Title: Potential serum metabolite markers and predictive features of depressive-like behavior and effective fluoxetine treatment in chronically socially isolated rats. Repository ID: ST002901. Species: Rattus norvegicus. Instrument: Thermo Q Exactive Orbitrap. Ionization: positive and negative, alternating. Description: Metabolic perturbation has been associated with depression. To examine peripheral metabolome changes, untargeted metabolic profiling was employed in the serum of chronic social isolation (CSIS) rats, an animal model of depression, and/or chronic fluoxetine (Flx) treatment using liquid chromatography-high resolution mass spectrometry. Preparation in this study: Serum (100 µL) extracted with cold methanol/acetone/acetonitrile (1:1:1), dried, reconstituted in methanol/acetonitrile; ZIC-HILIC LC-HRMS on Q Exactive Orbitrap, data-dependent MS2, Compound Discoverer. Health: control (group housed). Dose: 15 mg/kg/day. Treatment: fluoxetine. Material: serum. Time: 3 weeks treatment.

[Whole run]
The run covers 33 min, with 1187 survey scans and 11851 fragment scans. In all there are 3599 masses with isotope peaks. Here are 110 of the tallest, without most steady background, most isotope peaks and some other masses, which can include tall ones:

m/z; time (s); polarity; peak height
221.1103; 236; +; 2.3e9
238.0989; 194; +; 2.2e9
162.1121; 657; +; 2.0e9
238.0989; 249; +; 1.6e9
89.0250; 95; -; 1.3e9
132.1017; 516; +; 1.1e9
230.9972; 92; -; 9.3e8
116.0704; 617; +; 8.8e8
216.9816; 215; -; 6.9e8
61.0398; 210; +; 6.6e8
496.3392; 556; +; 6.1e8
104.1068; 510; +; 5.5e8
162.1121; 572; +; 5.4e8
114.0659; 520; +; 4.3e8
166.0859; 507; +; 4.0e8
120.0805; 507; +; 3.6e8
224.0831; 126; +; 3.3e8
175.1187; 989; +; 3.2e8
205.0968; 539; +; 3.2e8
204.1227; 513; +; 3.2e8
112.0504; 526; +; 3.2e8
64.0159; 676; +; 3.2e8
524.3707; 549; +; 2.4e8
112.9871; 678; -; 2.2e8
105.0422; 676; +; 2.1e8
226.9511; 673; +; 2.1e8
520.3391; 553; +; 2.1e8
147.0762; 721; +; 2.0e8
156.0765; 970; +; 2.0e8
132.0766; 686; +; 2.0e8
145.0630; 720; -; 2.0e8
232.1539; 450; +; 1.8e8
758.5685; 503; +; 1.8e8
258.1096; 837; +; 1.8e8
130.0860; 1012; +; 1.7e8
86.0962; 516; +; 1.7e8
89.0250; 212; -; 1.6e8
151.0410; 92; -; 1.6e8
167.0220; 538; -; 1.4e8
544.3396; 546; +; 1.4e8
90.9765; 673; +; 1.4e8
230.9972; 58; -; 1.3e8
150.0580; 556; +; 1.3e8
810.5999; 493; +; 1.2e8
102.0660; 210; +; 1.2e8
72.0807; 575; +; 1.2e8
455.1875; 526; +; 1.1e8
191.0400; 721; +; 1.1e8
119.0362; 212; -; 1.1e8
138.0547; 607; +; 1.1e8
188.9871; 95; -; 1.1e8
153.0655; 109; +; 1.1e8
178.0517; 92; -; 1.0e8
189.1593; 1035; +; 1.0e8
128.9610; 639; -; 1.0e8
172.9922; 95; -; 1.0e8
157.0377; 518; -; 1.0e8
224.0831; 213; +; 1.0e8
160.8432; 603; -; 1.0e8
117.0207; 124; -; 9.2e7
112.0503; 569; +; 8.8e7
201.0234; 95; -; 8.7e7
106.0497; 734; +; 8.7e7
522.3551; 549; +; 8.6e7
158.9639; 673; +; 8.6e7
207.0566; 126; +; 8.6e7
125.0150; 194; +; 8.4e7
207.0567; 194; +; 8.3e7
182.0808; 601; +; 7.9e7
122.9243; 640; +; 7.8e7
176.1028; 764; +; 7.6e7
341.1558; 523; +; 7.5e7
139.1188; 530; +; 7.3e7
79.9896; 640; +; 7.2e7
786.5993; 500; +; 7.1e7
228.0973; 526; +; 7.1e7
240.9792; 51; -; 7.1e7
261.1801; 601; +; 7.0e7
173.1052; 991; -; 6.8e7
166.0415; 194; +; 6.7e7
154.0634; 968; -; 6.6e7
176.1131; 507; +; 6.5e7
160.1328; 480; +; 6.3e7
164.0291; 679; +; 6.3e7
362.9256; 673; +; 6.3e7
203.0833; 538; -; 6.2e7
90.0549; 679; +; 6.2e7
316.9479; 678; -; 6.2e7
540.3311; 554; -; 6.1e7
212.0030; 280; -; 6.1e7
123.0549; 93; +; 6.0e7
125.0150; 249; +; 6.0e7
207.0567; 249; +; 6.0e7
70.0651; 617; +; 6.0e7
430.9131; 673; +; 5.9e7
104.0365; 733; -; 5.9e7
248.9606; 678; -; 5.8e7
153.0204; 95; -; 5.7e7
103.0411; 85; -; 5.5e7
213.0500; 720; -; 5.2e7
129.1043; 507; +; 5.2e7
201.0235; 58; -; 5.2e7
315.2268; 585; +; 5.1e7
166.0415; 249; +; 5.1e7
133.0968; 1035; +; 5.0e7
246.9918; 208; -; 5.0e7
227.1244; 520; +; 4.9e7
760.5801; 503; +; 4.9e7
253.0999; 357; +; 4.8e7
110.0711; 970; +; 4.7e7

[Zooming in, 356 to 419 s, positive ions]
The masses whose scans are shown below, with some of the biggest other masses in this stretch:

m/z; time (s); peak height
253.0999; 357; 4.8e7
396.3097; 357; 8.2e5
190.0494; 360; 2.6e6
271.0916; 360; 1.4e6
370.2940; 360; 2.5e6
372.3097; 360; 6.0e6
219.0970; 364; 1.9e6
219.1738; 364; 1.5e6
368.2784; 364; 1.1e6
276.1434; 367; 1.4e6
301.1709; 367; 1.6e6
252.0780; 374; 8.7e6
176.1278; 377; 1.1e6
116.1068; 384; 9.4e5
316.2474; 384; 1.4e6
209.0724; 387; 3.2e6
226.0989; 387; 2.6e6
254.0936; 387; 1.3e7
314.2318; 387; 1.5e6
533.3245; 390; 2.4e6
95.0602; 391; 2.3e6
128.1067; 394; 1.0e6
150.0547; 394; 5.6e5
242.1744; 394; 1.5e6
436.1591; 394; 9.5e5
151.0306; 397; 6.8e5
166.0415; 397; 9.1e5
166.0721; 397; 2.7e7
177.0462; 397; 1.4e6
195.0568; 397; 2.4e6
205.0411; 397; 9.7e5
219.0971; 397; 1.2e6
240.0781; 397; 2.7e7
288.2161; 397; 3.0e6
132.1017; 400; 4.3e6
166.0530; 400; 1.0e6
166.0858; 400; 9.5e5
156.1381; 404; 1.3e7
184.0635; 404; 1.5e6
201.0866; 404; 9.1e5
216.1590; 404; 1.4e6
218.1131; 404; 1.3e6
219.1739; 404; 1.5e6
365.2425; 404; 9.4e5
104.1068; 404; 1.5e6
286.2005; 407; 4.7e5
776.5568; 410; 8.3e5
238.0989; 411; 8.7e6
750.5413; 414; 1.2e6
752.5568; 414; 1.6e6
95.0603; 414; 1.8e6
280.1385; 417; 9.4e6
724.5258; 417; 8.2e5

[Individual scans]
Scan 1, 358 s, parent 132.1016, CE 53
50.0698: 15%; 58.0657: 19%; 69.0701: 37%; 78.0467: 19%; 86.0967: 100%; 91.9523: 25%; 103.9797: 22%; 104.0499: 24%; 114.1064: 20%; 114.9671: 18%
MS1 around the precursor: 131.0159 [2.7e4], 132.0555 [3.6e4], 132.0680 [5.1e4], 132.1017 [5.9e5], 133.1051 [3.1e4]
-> Likely formula C6H13NO2 ([M+H]+, ion C6H14NO2+). Estimated probability 0.71. Likely class: Carboxylic acids and derivatives.
Possible structures for C6H13NO2 [M+H]+ (probability):
- Isoleucine, CCC(C)C(N)C(=O)O, p=18%
- Leucine, CC(C)CC(N)C(=O)O, p=6%
- something else, p=76%
Peaks:
- m/z 58.0657 C3H8N+ (loss of C3H6O2)
- m/z 69.0701 C5H9+ (loss of CH5NO2)
- m/z 78.0467 C6H6+•
- m/z 86.0967 C5H12N+ (loss of CH2O2)

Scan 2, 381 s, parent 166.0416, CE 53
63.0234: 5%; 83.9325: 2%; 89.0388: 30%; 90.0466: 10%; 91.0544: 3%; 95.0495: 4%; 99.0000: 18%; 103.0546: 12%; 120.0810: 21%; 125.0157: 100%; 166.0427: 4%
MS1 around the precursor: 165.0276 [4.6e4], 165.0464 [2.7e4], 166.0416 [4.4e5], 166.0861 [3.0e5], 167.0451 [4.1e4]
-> Ion formula C9H9ClN+; adduct and structure open. Estimated probability 0.99. Likely class: Benzene and substituted derivatives.
Peaks:
- m/z 63.0234 C5H3+ (loss of C4H6ClN)
- m/z 89.0388 C7H5+ (loss of C2H4ClN)
- m/z 99.0000 C5H4Cl+ (loss of C4H5N)
- m/z 103.0546 C8H7+ (loss of CH2ClN)
- m/z 125.0157 C7H6Cl+ (loss of C2H3N)
- m/z 166.0427 precursor

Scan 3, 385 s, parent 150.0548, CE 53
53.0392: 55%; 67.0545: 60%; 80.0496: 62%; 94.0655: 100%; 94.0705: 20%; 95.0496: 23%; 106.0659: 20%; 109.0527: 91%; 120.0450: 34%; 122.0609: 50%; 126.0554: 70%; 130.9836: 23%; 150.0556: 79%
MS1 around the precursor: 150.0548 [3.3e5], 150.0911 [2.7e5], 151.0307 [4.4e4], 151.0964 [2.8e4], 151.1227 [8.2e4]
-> Ion formula C8H8NO2+; adduct and structure open. Estimated probability 1.00.
Peaks:
- m/z 53.0392 C4H5+ (loss of C4H3NO2)
- m/z 67.0545 C5H7+ (loss of C3HNO2)
- m/z 80.0496 C5H6N+ (loss of C3H2O2)
- m/z 94.0655 C6H8N+ (loss of C2O2)
- m/z 95.0496 C6H7O+ (loss of C2HNO)
- m/z 106.0659 C7H8N+ (loss of CO2)
- m/z 109.0527 C6H7NO+•
- m/z 120.0450 C7H6NO+ (loss of CH2O)
- m/z 122.0609 C7H8NO+ (loss of CO)
- m/z 150.0556 precursor

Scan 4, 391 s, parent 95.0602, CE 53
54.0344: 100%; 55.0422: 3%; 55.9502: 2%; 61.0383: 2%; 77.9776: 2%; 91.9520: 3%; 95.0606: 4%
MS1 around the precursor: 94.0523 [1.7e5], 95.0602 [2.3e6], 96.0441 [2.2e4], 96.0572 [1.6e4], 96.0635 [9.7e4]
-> Ion formula C5H7N2+; adduct and structure open. Estimated probability 1.00.
Peaks:
- m/z 54.0344 C3H4N+ (loss of C2H3N)
- m/z 95.0606 precursor

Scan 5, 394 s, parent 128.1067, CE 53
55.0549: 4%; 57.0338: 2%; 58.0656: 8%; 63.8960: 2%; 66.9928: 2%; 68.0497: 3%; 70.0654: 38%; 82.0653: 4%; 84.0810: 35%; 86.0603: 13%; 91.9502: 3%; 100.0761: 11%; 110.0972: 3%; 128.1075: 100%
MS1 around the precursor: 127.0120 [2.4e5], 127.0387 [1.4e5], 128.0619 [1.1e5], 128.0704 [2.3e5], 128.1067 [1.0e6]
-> Ion formula C7H14NO+; adduct and structure open. Estimated probability 1.00.
Peaks:
- m/z 55.0549 C4H7+ (loss of C3H7NO)
- m/z 57.0338 C3H5O+ (loss of C4H9N)
- m/z 58.0656 C3H8N+ (loss of C4H6O)
- m/z 68.0497 C4H6N+ (loss of C3H8O)
- m/z 70.0654 C4H8N+ (loss of C3H6O)
- m/z 82.0653 C5H8N+ (loss of C2H6O)
- m/z 84.0810 C5H10N+ (loss of C2H4O)
- m/z 86.0603 C4H8NO+ (loss of C3H6)
- m/z 100.0761 C5H10NO+ (loss of C2H4)
- m/z 110.0972 C7H12N+ (loss of H2O)
- m/z 128.1075 precursor

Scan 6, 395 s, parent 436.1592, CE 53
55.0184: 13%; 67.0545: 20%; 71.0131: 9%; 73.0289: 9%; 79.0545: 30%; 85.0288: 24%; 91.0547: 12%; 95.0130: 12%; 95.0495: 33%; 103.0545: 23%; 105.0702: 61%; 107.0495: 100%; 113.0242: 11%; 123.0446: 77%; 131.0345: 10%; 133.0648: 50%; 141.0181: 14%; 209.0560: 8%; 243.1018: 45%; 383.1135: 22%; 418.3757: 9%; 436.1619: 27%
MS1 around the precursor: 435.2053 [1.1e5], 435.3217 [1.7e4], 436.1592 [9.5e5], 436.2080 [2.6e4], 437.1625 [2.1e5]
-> Ion formula C21H26NO9+; adduct and structure open. Estimated probability 0.98. Likely class: Isoflavonoids.
Peaks:
- m/z 55.0184 C3H3O+
- m/z 67.0545 C5H7+
- m/z 71.0131 C3H3O2+
- m/z 73.0289 C3H5O2+
- m/z 79.0545 C6H7+
- m/z 85.0288 C4H5O2+
- m/z 91.0547 C7H7+
- m/z 95.0130 C5H3O2+
- m/z 95.0495 C6H7O+
- m/z 103.0545 C8H7+
- m/z 105.0702 C8H9+
- m/z 107.0495 C7H7O+
- m/z 113.0242 C5H5O3+
- m/z 123.0446 C7H7O2+
- m/z 131.0345 C5H7O4+
- m/z 133.0648 C9H9O+
- m/z 141.0181 C6H5O4+
- m/z 243.1018 C15H15O3+ (loss of C6H11NO6)
- m/z 383.1135 C21H19O7+ (loss of 2 H2O + NH3)
- m/z 436.1619 precursor

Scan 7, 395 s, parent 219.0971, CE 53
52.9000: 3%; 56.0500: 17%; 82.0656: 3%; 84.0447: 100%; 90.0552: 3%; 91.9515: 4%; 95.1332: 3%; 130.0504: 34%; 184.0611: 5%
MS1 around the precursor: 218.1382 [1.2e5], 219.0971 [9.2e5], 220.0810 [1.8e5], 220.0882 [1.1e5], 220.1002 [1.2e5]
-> Likely formula C8H14N2O5 ([M+H]+, ion C8H15N2O5+). Estimated probability 0.99. Likely class: Carboxylic acids and derivatives.
Peaks:
- m/z 56.0500 C3H6N+ (loss of C5H9NO5)
- m/z 84.0447 C4H6NO+ (loss of C4H9NO4)
- m/z 130.0504 C5H8NO3+ (loss of C3H7NO2)
- m/z 184.0611 C8H10NO4+ (loss of H2O + NH3)

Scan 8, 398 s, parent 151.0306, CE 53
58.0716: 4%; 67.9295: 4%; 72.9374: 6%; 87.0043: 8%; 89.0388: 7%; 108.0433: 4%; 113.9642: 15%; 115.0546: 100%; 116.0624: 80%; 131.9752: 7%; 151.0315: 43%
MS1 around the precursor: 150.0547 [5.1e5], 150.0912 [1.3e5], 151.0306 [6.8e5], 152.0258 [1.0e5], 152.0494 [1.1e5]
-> Ion formula C9H8Cl+; adduct and structure open. Estimated probability 0.99.
Peaks:
- m/z 89.0388 C7H5+ (loss of C2H3Cl)
- m/z 115.0546 C9H7+ (loss of HCl)
- m/z 116.0624 C9H8+•
- m/z 151.0315 precursor

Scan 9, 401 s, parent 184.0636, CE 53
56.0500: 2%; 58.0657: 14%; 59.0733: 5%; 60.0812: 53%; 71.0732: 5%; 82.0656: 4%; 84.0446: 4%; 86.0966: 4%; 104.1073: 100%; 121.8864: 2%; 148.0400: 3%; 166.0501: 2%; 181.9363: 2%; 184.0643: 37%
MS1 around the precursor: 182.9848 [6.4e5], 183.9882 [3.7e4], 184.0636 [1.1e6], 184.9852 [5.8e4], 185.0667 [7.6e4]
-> Ion formula C5H14NO4S+; adduct and structure open. Estimated probability 1.00.
Peaks:
- m/z 58.0657 C3H8N+ (loss of C2H6O4S)
- m/z 60.0812 C3H10N+ (loss of C2H4O4S)
- m/z 84.0446 C4H6NO+
- m/z 104.1073 C5H14NO+ (loss of SO3)
- m/z 184.0643 precursor

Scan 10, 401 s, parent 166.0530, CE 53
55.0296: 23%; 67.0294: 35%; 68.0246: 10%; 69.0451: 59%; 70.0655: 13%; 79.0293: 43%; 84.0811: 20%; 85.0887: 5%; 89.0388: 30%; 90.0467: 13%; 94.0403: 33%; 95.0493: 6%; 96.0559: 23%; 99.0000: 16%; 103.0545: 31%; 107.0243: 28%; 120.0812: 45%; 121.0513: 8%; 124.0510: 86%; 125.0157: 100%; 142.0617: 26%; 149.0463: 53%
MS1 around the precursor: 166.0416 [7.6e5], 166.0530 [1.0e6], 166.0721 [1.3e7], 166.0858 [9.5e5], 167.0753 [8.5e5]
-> Ion formula C5H12NO3S+; adduct and structure open. Another ion of the same compound would help confirm this. The spectrum may be mixed.

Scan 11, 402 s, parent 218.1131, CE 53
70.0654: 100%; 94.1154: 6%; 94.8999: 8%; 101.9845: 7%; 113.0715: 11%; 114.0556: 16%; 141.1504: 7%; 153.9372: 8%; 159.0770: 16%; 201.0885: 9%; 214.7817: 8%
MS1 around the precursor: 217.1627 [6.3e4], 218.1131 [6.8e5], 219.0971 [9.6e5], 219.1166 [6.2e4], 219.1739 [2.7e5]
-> C8H15N3O4, seen as [M+H]+; assigned to Acetylcitrulline, CC(=O)NC(CCCNC(N)=O)C(=O)O. Estimated probability 0.90. Likely class: Carboxylic acids and derivatives.
Possible structures for C8H15N3O4 [M+H]+ (probability):
- Acetylcitrulline, CC(=O)NC(CCCNC(N)=O)C(=O)O, p=90%
- something else, p=10%
Peaks:
- m/z 70.0654 C4H8N+ (loss of C4H8N2O4)
- m/z 113.0715 C5H9N2O+ (loss of C3H7NO3)
- m/z 114.0556 C5H8NO2+ (loss of C3H8N2O2)
- m/z 159.0770 C6H11N2O3+ from *C(CCCNC(N)=O)C(=O)O
- m/z 201.0885 C8H13N2O4+ (loss of NH3)

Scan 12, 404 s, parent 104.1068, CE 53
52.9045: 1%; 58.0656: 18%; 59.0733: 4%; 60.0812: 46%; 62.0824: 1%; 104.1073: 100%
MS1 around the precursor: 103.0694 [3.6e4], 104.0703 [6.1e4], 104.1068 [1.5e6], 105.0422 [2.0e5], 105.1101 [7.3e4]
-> Ion formula C5H14NO+; adduct and structure open. Estimated probability 1.00. Likely class: Organonitrogen compounds. Possibly formed in the source.
Peaks:
- m/z 58.0656 C3H8N+ (loss of C2H6O)
- m/z 60.0812 C3H10N+ (loss of C2H4O)
- m/z 104.1073 precursor

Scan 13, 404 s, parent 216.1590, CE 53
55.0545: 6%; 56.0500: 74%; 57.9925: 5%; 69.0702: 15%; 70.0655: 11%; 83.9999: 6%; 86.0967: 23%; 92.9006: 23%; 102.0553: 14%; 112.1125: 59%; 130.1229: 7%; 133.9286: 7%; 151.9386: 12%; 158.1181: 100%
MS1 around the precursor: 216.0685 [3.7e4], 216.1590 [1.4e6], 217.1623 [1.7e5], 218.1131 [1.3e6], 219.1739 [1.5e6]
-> Likely formula C11H21NO3 ([M+H]+, ion C11H22NO3+). Estimated probability 0.99. Likely class: Carboxylic acids and derivatives.
Peaks:
- m/z 55.0545 C4H7+ (loss of C7H15NO3)
- m/z 56.0500 C3H6N+ (loss of C8H16O3)
- m/z 57.9925 CNO2+ (loss of C10H22O)
- m/z 69.0702 C5H9+ (loss of C6H13NO3)
- m/z 70.0655 C4H8N+ (loss of C7H14O3)
- m/z 86.0967 C5H12N+ (loss of C6H10O3)
- m/z 102.0553 C4H8NO2+ (loss of C7H14O)
- m/z 112.1125 C7H14N+ (loss of C4H8O3)
- m/z 130.1229 C7H16NO+ (loss of C4H6O2)
- m/z 158.1181 C8H16NO2+ (loss of C3H6O)

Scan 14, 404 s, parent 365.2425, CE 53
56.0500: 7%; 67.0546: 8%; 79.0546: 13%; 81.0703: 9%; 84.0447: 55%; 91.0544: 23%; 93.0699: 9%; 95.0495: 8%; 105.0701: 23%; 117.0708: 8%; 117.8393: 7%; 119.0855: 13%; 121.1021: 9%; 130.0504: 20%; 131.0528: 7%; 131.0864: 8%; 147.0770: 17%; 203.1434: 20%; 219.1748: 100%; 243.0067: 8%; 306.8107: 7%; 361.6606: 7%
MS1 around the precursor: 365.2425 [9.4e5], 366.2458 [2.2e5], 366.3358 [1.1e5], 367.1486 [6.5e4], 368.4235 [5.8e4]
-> Likely formula C20H32N2O4 ([M+H]+, ion C20H33N2O4+). Estimated probability 0.96. Likely class: Carboxylic acids and derivatives.
Possible structures for C20H32N2O4 [M+H]+ (probability):
- CC(C)(C)c1cc(CNC(CCC(N)=O)C(=O)O)cc(C(C)(C)C)c1O (in silico), p=9%
- CC(C)(C)c1cc(CNC(=O)CCC(N)C(=O)O)cc(C(C)(C)C)c1O (in silico), p=5%
- something else, p=86%
Peaks:
- m/z 56.0500 C3H6N+
- m/z 67.0546 C5H7+
- m/z 79.0546 C6H7+
- m/z 81.0703 C6H9+
- m/z 84.0447 C4H6NO+
- m/z 91.0544 C7H7+
- m/z 93.0699 C7H9+
- m/z 95.0495 C6H7O+
- m/z 105.0701 C8H9+
- m/z 117.0708 C9H9+
- m/z 119.0855 C9H11+
- m/z 121.1021 C9H13+
- m/z 130.0504 C5H8NO3+
- m/z 131.0864 C10H11+
- m/z 147.0770 C5H11N2O3+
- m/z 203.1434 C14H19O+ (loss of C6H14N2O3)
- m/z 219.1748 C15H23O+ (loss of C5H10N2O3)

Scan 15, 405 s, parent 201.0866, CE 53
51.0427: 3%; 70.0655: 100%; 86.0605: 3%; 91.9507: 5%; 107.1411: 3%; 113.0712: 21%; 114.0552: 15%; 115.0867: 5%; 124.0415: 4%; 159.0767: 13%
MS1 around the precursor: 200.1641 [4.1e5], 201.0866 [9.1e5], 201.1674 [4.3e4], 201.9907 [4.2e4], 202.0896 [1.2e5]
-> Appears at about the same time as scan 11, and together they fit one molecule, C8H15N3O4, as [M+H]+ there and [M+H-NH3]+ here. That would make the ion C8H13N2O4+.
Peaks:
- m/z 70.0655 C4H8N+ (loss of C4H5NO4)
- m/z 113.0712 C5H9N2O+ (loss of C3H4O3)
- m/z 114.0552 C5H8NO2+ (loss of C3H5NO2)
- m/z 115.0867 C5H11N2O+ (loss of C3H2O3)
- m/z 159.0767 C6H11N2O3+ (loss of C2H2O)

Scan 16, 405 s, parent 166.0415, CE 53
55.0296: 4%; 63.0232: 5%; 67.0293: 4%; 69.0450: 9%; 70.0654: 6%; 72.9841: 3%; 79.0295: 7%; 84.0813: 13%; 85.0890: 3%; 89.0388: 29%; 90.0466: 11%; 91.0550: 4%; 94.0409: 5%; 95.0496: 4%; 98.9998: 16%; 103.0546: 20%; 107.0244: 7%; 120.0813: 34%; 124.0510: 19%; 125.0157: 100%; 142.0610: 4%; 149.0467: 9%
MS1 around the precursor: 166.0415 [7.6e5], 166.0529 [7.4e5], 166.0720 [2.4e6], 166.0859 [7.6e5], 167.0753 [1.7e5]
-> Ion formula C9H9ClN+; adduct and structure open. Another ion of the same compound would help confirm this. Estimated probability 0.97.
Peaks:
- m/z 63.0232 C5H3+ (loss of C4H6ClN)
- m/z 89.0388 C7H5+ (loss of C2H4ClN)
- m/z 90.0466 C7H6+•
- m/z 98.9998 C5H4Cl+ (loss of C4H5N)
- m/z 103.0546 C8H7+ (loss of CH2ClN)
- m/z 125.0157 C7H6Cl+ (loss of C2H3N)

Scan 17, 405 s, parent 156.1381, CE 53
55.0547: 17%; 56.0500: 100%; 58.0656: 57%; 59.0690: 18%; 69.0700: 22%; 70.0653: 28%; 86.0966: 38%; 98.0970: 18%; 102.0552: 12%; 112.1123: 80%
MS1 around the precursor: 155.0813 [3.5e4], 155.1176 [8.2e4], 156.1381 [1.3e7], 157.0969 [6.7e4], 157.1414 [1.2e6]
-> Ion formula C9H18NO+; adduct and structure open. Estimated probability 0.97.
Peaks:
- m/z 55.0547 C4H7+ (loss of C5H11NO)
- m/z 56.0500 C3H6N+ (loss of C6H12O)
- m/z 58.0656 C3H8N+ (loss of C6H10O)
- m/z 69.0700 C5H9+ (loss of C4H9NO)
- m/z 70.0653 C4H8N+ (loss of C5H10O)
- m/z 86.0966 C5H12N+ (loss of C4H6O)
- m/z 98.0970 C6H12N+ (loss of C3H6O)
- m/z 112.1123 C7H14N+ (loss of C2H4O)

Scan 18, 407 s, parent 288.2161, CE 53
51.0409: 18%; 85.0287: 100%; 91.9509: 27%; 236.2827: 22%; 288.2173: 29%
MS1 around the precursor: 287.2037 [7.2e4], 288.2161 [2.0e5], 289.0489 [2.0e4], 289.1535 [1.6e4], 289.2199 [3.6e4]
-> Ion formula C15H30NO4+; adduct and structure open. Estimated probability 0.92. Likely class: Fatty Acyls.
Peaks:
- m/z 85.0287 C4H5O2+
- m/z 288.2173 precursor

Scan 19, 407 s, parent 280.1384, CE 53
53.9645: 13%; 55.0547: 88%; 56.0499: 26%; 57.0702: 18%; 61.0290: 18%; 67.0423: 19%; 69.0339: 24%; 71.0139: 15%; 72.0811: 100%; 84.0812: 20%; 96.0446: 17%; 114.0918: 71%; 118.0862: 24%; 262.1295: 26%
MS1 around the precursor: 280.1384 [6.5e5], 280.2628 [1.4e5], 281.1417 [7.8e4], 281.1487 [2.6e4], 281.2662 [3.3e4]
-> Likely formula C11H21NO7 ([M+H]+, ion C11H22NO7+). Estimated probability 0.86.
Possible structures for C11H21NO7 [M+H]+ (probability):
- CC(C)C(NC1OC(CO)C(O)C(O)C1O)C(=O)O, p=15%
- CC(C)C(NC(C=O)C(O)C(O)C(O)CO)C(=O)O, p=12%
- Fructosyl valine, CC(C)C(NC1(CO)OC(CO)C(O)C1O)C(=O)O, p=4%
- CC(C)C(N)C(=O)OC(C=O)C(O)C(O)C(O)CO, p=3%
- something else, p=66%
Peaks:
- m/z 55.0547 C4H7+
- m/z 56.0499 C3H6N+
- m/z 57.0702 C4H9+
- m/z 61.0290 C2H5O2+
- m/z 69.0339 C4H5O+
- m/z 71.0139 C3H3O2+
- m/z 72.0811 C4H10N+
- m/z 84.0812 C5H10N+ (loss of C6H12O7)
- m/z 96.0446 C5H6NO+
- m/z 114.0918 C6H12NO+ (loss of C5H10O6)
- m/z 118.0862 C5H12NO2+ (loss of C6H10O5)
- m/z 262.1295 C11H20NO6+ (loss of H2O)

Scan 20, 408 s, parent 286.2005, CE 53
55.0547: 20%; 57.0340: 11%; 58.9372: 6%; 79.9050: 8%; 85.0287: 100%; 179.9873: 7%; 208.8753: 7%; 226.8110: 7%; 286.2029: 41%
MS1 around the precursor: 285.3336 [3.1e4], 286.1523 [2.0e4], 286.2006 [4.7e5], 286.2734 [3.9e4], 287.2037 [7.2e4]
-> Ion formula C15H28NO4+; adduct and structure open. Estimated probability 0.99. Likely class: Fatty Acyls.
Peaks:
- m/z 55.0547 C4H7+
- m/z 57.0340 C3H5O+
- m/z 85.0287 C4H5O2+
- m/z 286.2029 precursor

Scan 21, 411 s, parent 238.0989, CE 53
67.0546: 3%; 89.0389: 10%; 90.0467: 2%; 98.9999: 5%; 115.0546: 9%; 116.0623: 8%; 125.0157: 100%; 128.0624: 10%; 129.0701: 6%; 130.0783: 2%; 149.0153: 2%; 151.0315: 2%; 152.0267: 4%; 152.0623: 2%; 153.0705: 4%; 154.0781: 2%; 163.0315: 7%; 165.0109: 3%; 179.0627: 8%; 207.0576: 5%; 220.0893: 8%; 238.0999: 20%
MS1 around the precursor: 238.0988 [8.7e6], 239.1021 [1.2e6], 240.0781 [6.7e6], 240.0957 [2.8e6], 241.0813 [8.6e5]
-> Neutral formula C13H16ClNO ([M+H]+); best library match Ketamine, SMILES CNC1(c2ccccc2Cl)CCCCC1=O. Compound class: Benzenoids > Benzene and substituted derivatives.
Peaks:
- m/z 67.0546 C5H7+ (loss of C8H10ClNO)
- m/z 89.0389 C7H5+ (loss of C6H12ClNO)
- m/z 98.9999 C5H4Cl+ (loss of C8H13NO)
- m/z 115.0546 C9H7+ (loss of C4H10ClNO)
- m/z 125.0157 C7H6Cl+ chlorobenzyl
- m/z 128.0624 C10H8+•
- m/z 129.0701 C10H9+ (loss of C3H8ClNO)
- m/z 149.0153 C9H6Cl+ (loss of C4H11NO)
- m/z 151.0315 C9H8Cl+ (loss of C4H9NO)
- m/z 152.0267 C8H7ClN+ (loss of C5H10O)
- m/z 163.0315 C10H8Cl+ (loss of C3H9NO)
- m/z 165.0109 C9H6ClO+ (loss of C4H11N)
- m/z 238.0999 precursor

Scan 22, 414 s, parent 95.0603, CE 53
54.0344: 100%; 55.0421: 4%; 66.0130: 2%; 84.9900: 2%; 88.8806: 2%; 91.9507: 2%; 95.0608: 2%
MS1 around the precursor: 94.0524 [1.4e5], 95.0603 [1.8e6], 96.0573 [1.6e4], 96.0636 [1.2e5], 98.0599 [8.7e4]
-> Ion formula C5H7N2+; adduct and structure open. Estimated probability 1.00.
Peaks:
- m/z 54.0344 C3H4N+ (loss of C2H3N)
- m/z 95.0608 precursor

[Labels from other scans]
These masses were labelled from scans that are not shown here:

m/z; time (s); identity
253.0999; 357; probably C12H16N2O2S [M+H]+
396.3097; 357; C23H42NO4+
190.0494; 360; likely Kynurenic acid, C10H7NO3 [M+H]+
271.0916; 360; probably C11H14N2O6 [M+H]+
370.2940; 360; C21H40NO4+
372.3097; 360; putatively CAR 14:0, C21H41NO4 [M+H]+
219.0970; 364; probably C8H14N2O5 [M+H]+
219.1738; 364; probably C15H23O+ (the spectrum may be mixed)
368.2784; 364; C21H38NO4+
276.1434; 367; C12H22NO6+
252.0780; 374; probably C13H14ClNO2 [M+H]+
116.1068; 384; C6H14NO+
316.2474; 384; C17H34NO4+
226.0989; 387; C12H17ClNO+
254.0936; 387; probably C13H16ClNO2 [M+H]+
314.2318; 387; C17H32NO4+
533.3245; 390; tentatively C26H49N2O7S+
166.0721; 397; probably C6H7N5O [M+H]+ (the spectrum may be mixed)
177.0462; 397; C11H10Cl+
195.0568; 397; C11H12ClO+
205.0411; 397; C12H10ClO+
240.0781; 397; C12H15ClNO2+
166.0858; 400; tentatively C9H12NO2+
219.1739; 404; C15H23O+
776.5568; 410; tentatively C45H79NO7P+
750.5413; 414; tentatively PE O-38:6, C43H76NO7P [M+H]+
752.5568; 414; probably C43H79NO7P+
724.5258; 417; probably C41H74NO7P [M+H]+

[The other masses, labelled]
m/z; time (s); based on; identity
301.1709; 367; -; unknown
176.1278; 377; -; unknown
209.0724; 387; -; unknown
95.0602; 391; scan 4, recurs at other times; C5H7N2+ (perhaps background, or a peak's tail)
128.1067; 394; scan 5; C7H14NO+
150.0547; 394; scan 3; C8H8NO2+
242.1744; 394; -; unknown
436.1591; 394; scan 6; C21H26NO9+
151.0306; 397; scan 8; C9H8Cl+
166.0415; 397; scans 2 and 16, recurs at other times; C9H9ClN+ (perhaps background, or a peak's tail)
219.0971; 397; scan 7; probably C8H14N2O5 [M+H]+
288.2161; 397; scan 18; C15H30NO4+
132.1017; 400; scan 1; probably C6H13NO2 [M+H]+
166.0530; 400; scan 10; probably C5H12NO3S+ (the spectrum may be mixed)
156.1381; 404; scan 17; C9H18NO+
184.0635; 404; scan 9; C5H14NO4S+
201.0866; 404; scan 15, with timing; probably [M+H-NH3]+ of the molecule that gives 218.1131 (Acetylcitrulline)
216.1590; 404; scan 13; probably C11H21NO3 [M+H]+
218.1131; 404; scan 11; Acetylcitrulline, C8H15N3O4 [M+H]+
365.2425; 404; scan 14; probably C20H32N2O4 [M+H]+
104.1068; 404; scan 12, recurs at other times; C5H14NO+ (perhaps background, or a peak's tail)
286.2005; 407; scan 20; C15H28NO4+
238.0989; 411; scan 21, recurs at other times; putatively Ketamine, C13H16ClNO [M+H]+ (perhaps background, or a peak's tail)
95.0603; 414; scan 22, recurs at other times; C5H7N2+ (perhaps background, or a peak's tail)
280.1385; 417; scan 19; probably C11H21NO7 [M+H]+

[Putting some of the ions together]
- At 404 s, 2 masses probably come from one molecule, Acetylcitrulline (C8H15N3O4): 218.1131 [M+H]+ and 201.0866 [M+H-NH3]+.